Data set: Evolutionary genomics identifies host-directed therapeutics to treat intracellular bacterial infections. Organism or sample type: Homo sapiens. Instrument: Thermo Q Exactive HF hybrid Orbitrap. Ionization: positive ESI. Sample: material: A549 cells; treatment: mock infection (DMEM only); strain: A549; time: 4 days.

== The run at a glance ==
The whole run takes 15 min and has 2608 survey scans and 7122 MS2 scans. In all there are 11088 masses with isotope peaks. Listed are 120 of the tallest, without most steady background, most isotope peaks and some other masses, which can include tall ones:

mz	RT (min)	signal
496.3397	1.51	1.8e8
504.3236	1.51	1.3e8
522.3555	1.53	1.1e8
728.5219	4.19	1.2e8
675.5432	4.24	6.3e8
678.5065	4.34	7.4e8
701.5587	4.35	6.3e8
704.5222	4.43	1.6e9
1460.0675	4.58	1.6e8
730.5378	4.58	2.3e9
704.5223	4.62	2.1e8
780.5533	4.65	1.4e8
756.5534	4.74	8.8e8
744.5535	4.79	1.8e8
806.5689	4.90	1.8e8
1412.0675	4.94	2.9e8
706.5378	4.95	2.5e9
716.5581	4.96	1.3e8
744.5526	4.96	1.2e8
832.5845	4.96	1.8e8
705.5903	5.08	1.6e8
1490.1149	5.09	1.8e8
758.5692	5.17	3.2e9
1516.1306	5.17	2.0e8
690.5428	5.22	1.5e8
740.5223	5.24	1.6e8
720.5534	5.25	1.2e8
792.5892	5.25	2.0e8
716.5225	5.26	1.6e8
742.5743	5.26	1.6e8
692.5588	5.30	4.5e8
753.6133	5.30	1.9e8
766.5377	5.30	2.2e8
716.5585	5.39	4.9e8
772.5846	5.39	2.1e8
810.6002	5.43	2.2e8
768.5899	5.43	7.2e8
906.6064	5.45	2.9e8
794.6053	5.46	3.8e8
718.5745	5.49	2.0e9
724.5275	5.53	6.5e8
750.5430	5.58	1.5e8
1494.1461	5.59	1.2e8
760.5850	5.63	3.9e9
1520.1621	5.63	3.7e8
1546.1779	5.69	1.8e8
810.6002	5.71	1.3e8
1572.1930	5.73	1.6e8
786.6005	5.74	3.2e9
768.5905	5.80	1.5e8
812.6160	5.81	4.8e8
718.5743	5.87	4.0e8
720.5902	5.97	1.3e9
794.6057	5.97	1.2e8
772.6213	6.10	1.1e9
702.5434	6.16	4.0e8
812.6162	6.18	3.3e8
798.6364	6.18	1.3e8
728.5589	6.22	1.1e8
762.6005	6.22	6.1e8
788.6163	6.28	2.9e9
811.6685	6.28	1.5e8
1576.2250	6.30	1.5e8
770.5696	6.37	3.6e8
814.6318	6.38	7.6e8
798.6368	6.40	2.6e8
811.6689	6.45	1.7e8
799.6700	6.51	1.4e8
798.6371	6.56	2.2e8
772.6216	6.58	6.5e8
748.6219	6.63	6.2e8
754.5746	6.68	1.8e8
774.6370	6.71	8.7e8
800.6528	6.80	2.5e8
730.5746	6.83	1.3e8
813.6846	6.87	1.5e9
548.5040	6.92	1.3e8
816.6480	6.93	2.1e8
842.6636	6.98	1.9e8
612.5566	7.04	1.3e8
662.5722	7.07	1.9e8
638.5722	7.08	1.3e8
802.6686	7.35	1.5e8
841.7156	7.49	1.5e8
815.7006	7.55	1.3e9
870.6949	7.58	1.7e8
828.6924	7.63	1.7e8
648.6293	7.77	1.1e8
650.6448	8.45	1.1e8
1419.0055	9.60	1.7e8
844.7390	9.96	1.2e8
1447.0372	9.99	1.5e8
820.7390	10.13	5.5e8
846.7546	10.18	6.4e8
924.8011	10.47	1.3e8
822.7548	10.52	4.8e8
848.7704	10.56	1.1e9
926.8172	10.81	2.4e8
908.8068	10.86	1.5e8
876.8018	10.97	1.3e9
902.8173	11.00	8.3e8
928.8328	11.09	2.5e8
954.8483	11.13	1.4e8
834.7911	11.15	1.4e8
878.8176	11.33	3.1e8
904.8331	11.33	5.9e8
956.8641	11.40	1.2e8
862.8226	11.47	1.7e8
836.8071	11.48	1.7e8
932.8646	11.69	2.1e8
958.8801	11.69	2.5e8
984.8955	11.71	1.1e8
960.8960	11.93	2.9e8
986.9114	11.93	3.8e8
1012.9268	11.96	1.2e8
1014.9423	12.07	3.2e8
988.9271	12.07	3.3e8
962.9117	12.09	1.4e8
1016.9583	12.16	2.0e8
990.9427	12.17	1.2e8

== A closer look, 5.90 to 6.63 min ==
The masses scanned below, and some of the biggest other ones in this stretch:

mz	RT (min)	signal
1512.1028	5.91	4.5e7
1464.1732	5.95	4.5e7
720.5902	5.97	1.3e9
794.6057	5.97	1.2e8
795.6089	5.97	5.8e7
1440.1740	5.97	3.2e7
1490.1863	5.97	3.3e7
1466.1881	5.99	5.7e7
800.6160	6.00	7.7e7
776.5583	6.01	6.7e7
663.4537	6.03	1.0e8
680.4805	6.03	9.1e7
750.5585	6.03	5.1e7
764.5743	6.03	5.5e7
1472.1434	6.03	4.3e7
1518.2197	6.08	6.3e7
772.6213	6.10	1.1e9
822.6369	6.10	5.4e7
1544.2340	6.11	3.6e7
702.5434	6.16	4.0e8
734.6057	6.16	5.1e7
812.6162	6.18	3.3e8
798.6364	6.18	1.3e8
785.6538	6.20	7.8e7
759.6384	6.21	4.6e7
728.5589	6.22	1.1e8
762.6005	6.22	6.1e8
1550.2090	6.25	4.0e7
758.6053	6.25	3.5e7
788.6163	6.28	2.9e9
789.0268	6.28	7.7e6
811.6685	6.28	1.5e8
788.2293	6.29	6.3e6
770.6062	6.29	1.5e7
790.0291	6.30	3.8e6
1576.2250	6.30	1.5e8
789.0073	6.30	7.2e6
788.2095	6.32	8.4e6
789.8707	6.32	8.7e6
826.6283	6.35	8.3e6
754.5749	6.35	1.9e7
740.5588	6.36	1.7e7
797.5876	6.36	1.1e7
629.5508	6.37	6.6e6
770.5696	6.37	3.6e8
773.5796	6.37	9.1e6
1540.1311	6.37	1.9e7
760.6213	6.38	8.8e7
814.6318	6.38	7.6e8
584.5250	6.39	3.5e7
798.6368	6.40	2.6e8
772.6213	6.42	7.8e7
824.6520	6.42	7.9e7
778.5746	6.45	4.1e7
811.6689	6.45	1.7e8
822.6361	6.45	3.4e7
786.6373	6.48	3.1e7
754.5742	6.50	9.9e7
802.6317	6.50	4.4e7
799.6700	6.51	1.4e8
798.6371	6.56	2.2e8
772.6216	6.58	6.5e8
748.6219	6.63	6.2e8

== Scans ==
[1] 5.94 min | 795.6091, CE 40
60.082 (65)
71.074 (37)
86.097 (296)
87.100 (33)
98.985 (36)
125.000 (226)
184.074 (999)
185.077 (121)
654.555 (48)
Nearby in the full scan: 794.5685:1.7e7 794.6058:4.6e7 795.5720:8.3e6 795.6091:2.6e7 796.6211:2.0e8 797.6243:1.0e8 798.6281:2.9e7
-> Probably PC O-38:5, C46H84NO7P, as [M+H]+. The selected precursor is its M+1 isotope peak.

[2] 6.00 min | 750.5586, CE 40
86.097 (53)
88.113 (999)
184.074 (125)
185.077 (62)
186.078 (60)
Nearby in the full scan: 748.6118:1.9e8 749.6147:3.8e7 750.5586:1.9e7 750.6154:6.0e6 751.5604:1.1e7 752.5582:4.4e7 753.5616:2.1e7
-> Small ions: 88.113 C5H14N+, 86.097 C5H12N+. Formula: undetermined. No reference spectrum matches.

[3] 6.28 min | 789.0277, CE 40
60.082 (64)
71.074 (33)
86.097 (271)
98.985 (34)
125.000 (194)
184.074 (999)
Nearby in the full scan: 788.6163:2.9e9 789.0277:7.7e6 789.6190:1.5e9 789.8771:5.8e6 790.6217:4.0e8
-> Small ions: 86.097 C5H12N+, 60.082 C3H10N+. Formula: undetermined. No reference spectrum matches. The spectrum may be mixed.

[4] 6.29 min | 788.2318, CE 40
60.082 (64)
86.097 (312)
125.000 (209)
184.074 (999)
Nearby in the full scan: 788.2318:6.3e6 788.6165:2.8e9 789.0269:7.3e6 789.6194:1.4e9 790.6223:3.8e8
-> Small ions: 86.097 C5H12N+, 60.082 C3H10N+. Formula: undetermined. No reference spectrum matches. The spectrum may be mixed.

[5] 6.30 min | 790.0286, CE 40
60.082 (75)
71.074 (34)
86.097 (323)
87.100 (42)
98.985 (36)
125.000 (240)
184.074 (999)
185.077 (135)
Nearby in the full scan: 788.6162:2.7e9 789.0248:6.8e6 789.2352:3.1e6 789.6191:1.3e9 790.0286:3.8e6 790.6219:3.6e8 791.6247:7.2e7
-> Small ions: 86.097 C5H12N+, 60.082 C3H10N+. Formula: undetermined. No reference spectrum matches. The spectrum may be mixed.

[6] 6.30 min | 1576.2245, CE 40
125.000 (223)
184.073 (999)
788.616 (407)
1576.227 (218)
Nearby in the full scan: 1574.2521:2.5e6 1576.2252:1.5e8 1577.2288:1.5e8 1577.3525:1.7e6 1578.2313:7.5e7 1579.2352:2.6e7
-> Probably PC 36:1, C44H86NO8P, as [2M+H]+. Another ion of the same compound would help confirm this.
Annotated peaks:
1576.227 C88H173N2O16P2+ (precursor)
125.000 C2H6O4P+

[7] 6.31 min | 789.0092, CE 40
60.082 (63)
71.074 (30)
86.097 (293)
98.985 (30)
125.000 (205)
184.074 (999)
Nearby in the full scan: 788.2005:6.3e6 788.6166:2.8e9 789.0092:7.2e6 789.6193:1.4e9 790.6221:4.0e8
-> Small ions: 86.097 C5H12N+, 60.082 C3H10N+. Formula: undetermined. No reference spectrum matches. The spectrum may be mixed.

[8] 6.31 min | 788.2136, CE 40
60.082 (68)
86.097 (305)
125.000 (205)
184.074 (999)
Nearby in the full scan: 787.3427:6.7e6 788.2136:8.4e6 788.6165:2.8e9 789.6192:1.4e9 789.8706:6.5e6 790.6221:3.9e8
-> Small ions: 86.097 C5H12N+, 60.082 C3H10N+. Formula: undetermined. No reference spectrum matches. The spectrum may be mixed.

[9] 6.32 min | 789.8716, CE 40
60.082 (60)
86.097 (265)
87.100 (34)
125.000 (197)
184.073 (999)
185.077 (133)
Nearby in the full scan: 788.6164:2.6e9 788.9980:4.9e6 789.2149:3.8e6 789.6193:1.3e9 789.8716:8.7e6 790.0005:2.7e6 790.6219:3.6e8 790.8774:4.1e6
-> Small ions: 86.097 C5H12N+, 60.082 C3H10N+. Formula: undetermined. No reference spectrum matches. The spectrum may be mixed.

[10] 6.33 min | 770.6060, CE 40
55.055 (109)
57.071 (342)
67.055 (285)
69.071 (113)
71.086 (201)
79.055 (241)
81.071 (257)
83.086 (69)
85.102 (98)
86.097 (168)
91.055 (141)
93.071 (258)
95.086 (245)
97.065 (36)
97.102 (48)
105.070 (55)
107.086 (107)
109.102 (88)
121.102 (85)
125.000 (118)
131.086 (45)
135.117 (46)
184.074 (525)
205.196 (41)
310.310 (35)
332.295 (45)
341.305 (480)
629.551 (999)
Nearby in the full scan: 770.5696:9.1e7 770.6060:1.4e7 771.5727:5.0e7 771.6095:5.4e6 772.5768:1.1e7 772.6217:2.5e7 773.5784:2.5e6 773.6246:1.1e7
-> Tentative composition C44H85NO7P+. The spectrum may be mixed.
Annotated peaks:
205.196 C15H25+
184.074 C5H15NO4P+
135.117 C10H15+
131.086 C10H11+
125.000 C2H6O4P+
121.102 C9H13+
109.102 C8H13+
107.086 C8H11+
105.070 C8H9+
97.102 C7H13+
95.086 C7H11+
93.071 C7H9+
91.055 C7H7+
86.097 C5H12N+
85.102 C6H13+
83.086 C6H11+
81.071 C6H9+
79.055 C6H7+
71.086 C5H11+
69.071 C5H9+
67.055 C5H7+
57.071 C4H9+
55.055 C4H7+

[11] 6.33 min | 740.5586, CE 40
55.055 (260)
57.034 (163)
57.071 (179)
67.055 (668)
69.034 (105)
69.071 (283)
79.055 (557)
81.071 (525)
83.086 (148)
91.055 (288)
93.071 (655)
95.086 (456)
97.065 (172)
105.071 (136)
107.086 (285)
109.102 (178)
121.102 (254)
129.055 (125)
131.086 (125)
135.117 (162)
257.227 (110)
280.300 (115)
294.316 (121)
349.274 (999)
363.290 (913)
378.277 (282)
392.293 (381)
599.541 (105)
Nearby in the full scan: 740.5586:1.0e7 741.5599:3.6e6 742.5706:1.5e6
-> Ion formula C42H79NO7P+; adduct and structure open. Class: Glycerophospholipids.
Annotated peaks:
135.117 C10H15+
131.086 C10H11+
129.055 C6H9O3+
121.102 C9H13+
109.102 C8H13+
107.086 C8H11+
105.071 C8H9+
97.065 C6H9O+
95.086 C7H11+
93.071 C7H9+
91.055 C7H7+
83.086 C6H11+
81.071 C6H9+
79.055 C6H7+
69.071 C5H9+
69.034 C4H5O+
67.055 C5H7+
57.071 C4H9+
57.034 C3H5O+
55.055 C4H7+

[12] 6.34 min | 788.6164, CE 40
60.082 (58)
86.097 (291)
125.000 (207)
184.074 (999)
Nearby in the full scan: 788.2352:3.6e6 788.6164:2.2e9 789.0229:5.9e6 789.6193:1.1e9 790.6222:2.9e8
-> Elutes with scan 6, and together they fit one molecule, C44H86NO8P, as [2M+H]+ there and [M+H]+ here. [M+H]+ of PC 36:1, C44H86NO8P (rule-based lipid annotation).
Annotated peaks:
184.074 C5H15NO4P+
125.000 C2H6O4P+
86.097 C5H12N+
60.082 C3H10N+

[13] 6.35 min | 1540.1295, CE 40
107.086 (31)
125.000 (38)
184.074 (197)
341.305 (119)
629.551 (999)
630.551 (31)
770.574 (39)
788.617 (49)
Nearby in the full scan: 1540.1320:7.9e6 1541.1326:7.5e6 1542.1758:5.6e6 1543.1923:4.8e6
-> Ion formula C86H161N2O16P2+; adduct and structure open. Another ion of the same compound would help confirm this. Some main peaks are unassigned, so the spectrum may be mixed.

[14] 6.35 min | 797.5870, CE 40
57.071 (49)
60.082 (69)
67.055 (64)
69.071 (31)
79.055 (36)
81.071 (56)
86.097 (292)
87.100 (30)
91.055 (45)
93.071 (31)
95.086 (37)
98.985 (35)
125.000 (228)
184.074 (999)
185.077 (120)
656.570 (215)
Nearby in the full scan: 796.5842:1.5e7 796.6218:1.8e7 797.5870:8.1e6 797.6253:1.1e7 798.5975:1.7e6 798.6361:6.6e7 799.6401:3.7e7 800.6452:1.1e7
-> Ion formula C45H83NO8P+; adduct and structure open. The selected precursor is its M+1 isotope peak. The spectrum may be mixed.

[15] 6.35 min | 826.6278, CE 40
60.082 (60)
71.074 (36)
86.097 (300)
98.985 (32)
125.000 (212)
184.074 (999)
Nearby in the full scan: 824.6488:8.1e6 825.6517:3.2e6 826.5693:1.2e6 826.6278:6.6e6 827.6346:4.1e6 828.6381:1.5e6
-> Tentative composition C47H89NO8P+.
Annotated peaks:
184.074 C5H15NO4P+
125.000 C2H6O4P+
86.097 C5H12N+
60.082 C3H10N+

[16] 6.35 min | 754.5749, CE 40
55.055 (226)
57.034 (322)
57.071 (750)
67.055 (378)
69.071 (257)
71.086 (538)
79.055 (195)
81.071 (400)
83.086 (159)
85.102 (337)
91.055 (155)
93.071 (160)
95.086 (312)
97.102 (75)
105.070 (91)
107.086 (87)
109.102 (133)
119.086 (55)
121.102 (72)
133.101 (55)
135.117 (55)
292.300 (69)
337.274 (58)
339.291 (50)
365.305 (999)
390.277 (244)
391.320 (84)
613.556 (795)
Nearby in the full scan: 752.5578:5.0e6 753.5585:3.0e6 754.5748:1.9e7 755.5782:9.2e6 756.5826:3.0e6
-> Ion formula C43H81NO7P+; adduct and structure open.
Annotated peaks:
339.291 C21H39O3+
135.117 C10H15+
133.101 C10H13+
121.102 C9H13+
119.086 C9H11+
109.102 C8H13+
107.086 C8H11+
105.070 C8H9+
97.102 C7H13+
95.086 C7H11+
93.071 C7H9+
91.055 C7H7+
85.102 C6H13+
83.086 C6H11+
81.071 C6H9+
79.055 C6H7+
71.086 C5H11+
69.071 C5H9+
67.055 C5H7+
57.071 C4H9+
57.034 C3H5O+
55.055 C4H7+

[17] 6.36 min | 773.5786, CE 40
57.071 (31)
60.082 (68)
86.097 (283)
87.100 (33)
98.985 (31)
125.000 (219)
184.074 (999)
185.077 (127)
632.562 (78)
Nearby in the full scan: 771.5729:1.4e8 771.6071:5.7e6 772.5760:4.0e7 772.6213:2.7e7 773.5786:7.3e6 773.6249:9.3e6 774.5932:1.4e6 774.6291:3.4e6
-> Small ions: 86.097 C5H12N+, 60.082 C3H10N+. Formula: undetermined. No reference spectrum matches. The spectrum may be mixed.

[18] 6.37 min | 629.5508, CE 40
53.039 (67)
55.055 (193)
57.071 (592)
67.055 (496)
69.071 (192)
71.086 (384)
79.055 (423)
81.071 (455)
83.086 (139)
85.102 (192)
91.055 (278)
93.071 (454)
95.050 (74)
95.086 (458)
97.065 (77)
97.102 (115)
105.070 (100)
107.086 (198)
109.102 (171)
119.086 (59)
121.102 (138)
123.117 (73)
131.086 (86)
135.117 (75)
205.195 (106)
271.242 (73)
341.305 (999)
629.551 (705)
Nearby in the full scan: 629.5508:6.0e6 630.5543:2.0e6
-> Tentative composition C41H73O4+.
Annotated peaks:
629.551 C41H73O4+ (precursor)
205.195 C15H25+
135.117 C10H15+
131.086 C10H11+
123.117 C9H15+
121.102 C9H13+
119.086 C9H11+
109.102 C8H13+
107.086 C8H11+
105.070 C8H9+
97.102 C7H13+
97.065 C6H9O+
95.086 C7H11+
95.050 C6H7O+
93.071 C7H9+
91.055 C7H7+
85.102 C6H13+
83.086 C6H11+
81.071 C6H9+
79.055 C6H7+
71.086 C5H11+
69.071 C5H9+
67.055 C5H7+
57.071 C4H9+
55.055 C4H7+
53.039 C4H5+

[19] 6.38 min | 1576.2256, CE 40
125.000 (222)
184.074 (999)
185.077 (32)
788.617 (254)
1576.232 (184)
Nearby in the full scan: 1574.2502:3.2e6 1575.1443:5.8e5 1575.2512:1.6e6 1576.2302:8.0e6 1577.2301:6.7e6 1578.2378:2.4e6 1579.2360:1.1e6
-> Lipid PC 36:1 (C44H86NO8P, [2M+H]+); chains and positions are not fixed. Another ion of the same compound would help confirm this.
Annotated peaks:
1576.232 C88H173N2O16P2+ (precursor)
184.074 C5H15NO4P+
125.000 C2H6O4P+

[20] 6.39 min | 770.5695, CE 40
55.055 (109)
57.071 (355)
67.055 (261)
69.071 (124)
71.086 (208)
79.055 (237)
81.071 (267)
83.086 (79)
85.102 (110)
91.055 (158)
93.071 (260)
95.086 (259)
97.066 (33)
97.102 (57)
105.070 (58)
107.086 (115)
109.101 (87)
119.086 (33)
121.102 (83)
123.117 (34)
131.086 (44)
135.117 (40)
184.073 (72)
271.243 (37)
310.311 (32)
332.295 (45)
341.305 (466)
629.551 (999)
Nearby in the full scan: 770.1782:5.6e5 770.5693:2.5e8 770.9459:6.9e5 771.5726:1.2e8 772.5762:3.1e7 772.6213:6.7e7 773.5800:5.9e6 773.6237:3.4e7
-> Ion formula C43H81NO8P+; adduct and structure open.
Annotated peaks:
135.117 C10H15+
131.086 C10H11+
121.102 C9H13+
109.101 C8H13+
107.086 C8H11+
105.070 C8H9+
97.102 C7H13+
95.086 C7H11+
93.071 C7H9+
91.055 C7H7+
85.102 C6H13+
83.086 C6H11+
81.071 C6H9+
79.055 C6H7+
71.086 C5H11+
69.071 C5H9+
67.055 C5H7+
57.071 C4H9+
55.055 C4H7+

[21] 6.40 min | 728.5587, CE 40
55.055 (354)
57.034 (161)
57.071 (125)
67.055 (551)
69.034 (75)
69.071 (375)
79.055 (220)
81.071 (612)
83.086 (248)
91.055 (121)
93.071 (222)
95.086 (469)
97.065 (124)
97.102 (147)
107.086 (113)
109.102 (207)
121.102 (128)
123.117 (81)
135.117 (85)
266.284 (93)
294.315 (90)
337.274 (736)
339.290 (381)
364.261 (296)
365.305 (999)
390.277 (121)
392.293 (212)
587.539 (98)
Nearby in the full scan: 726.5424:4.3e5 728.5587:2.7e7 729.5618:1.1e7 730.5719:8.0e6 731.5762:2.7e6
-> Ion formula C41H79NO7P+; adduct and structure open.
Annotated peaks:
135.117 C10H15+
123.117 C9H15+
121.102 C9H13+
109.102 C8H13+
107.086 C8H11+
97.102 C7H13+
97.065 C6H9O+
95.086 C7H11+
93.071 C7H9+
91.055 C7H7+
83.086 C6H11+
81.071 C6H9+
79.055 C6H7+
69.071 C5H9+
69.034 C4H5O+
67.055 C5H7+
57.071 C4H9+
57.034 C3H5O+
55.055 C4H7+

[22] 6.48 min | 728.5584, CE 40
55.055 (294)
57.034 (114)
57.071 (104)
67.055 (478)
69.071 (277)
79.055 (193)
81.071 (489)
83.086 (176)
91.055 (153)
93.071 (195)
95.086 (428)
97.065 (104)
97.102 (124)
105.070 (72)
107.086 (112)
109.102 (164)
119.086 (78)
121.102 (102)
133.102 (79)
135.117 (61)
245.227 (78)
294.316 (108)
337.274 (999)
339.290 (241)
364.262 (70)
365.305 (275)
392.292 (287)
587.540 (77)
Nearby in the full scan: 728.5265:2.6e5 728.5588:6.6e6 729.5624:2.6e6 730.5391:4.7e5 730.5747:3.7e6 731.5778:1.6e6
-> Ion formula C41H79NO7P+; adduct and structure open.
Annotated peaks:
135.117 C10H15+
133.102 C10H13+
121.102 C9H13+
119.086 C9H11+
109.102 C8H13+
107.086 C8H11+
105.070 C8H9+
97.102 C7H13+
97.065 C6H9O+
95.086 C7H11+
93.071 C7H9+
91.055 C7H7+
83.086 C6H11+
81.071 C6H9+
79.055 C6H7+
69.071 C5H9+
67.055 C5H7+
57.071 C4H9+
57.034 C3H5O+
55.055 C4H7+

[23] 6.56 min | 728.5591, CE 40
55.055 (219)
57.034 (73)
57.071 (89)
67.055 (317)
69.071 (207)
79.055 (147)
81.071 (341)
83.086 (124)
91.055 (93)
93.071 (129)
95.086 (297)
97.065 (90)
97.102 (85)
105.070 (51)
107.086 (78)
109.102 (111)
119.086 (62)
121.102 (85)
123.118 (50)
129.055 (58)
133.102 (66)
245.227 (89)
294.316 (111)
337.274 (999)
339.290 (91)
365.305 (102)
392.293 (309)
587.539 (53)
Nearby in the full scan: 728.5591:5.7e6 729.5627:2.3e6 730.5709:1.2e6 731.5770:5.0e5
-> Ion formula C41H79NO7P+; adduct and structure open. Class: Glycerophospholipids.
Annotated peaks:
133.102 C10H13+
129.055 C6H9O3+
123.118 C9H15+
121.102 C9H13+
119.086 C9H11+
109.102 C8H13+
107.086 C8H11+
105.070 C8H9+
97.102 C7H13+
97.065 C6H9O+
95.086 C7H11+
93.071 C7H9+
91.055 C7H7+
83.086 C6H11+
81.071 C6H9+
79.055 C6H7+
69.071 C5H9+
67.055 C5H7+
57.071 C4H9+
57.034 C3H5O+
55.055 C4H7+

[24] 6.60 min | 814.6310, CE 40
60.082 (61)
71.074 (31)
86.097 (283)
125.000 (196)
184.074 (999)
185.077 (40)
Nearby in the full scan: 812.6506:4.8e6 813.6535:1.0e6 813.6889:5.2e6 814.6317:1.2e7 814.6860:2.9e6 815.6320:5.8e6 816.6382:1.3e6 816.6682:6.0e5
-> Lipid: PC 38:2 (C46H88NO8P, [M+H]+). Sum composition; the individual chains are not resolved.
Annotated peaks:
184.074 C5H15NO4P+
125.000 C2H6O4P+
86.097 C5H12N+
60.082 C3H10N+

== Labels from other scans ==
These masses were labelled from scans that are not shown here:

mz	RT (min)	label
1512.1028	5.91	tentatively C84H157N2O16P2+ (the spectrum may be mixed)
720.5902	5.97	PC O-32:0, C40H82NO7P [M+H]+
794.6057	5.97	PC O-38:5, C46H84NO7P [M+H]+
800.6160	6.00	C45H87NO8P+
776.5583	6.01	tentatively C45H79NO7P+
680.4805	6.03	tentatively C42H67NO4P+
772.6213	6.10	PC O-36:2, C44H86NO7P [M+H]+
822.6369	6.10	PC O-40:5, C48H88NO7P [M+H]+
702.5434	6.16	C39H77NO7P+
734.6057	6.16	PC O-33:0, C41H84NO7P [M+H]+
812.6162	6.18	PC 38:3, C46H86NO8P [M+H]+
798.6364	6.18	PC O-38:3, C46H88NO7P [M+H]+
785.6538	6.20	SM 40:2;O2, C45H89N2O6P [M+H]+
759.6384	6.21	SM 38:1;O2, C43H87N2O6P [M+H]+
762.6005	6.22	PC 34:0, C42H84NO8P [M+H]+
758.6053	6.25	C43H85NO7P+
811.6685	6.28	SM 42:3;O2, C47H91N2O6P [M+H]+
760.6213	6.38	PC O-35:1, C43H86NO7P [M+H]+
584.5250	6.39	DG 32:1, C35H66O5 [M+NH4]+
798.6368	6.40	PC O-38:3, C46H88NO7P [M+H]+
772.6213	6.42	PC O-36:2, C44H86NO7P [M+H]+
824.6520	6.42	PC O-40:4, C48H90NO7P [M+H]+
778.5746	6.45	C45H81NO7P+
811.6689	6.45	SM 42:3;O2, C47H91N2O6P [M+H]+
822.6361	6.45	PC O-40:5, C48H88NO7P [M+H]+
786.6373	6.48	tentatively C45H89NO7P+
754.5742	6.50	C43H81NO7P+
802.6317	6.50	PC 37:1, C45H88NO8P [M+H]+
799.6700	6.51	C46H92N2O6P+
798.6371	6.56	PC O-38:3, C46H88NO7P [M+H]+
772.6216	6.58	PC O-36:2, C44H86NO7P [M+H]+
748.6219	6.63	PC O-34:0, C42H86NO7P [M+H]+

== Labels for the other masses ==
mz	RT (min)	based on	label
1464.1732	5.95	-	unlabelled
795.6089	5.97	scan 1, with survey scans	probably an isotope peak of 794.6057
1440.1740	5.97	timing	probably [2M+H]+ of the molecule that gives 720.5902 (PC O-32:0)
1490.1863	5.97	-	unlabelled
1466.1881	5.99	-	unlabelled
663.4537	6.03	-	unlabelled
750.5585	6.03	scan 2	unlabelled
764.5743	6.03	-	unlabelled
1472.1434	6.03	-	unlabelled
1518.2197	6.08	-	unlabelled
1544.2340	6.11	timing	probably [2M+H]+ of the molecule that gives 772.6213 (PC O-36:2)
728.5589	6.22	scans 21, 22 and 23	C41H79NO7P+
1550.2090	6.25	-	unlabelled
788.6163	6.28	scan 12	PC 36:1, C44H86NO8P [M+H]+
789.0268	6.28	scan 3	unlabelled
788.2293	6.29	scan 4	unlabelled
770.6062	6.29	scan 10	tentatively C44H85NO7P+ (the spectrum may be mixed)
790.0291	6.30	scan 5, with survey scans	probably an isotope peak of 789.0268
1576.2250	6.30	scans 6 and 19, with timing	probably [2M+H]+ of the molecule that gives 788.6163 (PC 36:1)
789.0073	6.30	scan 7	unlabelled
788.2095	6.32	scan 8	unlabelled
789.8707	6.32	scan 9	unlabelled
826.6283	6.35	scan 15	tentatively C47H89NO8P+
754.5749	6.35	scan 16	C43H81NO7P+
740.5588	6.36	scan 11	C42H79NO7P+
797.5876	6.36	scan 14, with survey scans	probably an isotope peak of 796.5844
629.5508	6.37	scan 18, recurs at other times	tentatively C41H73O4+ (perhaps background, or a peak's tail)
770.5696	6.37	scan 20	C43H81NO8P+
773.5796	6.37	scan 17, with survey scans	probably an isotope peak of 770.5696
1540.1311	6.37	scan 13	probably C86H161N2O16P2+ (the spectrum may be mixed)
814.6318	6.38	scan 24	PC 38:2, C46H88NO8P [M+H]+

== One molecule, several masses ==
- At 5.97 min, 2 masses probably come from one molecule, PC O-32:0 (C40H82NO7P): 720.5902 [M+H]+ and 1440.1740 [2M+H]+.
- At 6.10 min, 2 masses probably come from one molecule, PC O-36:2 (C44H86NO7P): 772.6213 [M+H]+ and 1544.2340 [2M+H]+.
- At 6.28 min, 2 masses probably come from one molecule, PC 36:1 (C44H86NO8P): 788.6163 [M+H]+ and 1576.2250 [2M+H]+.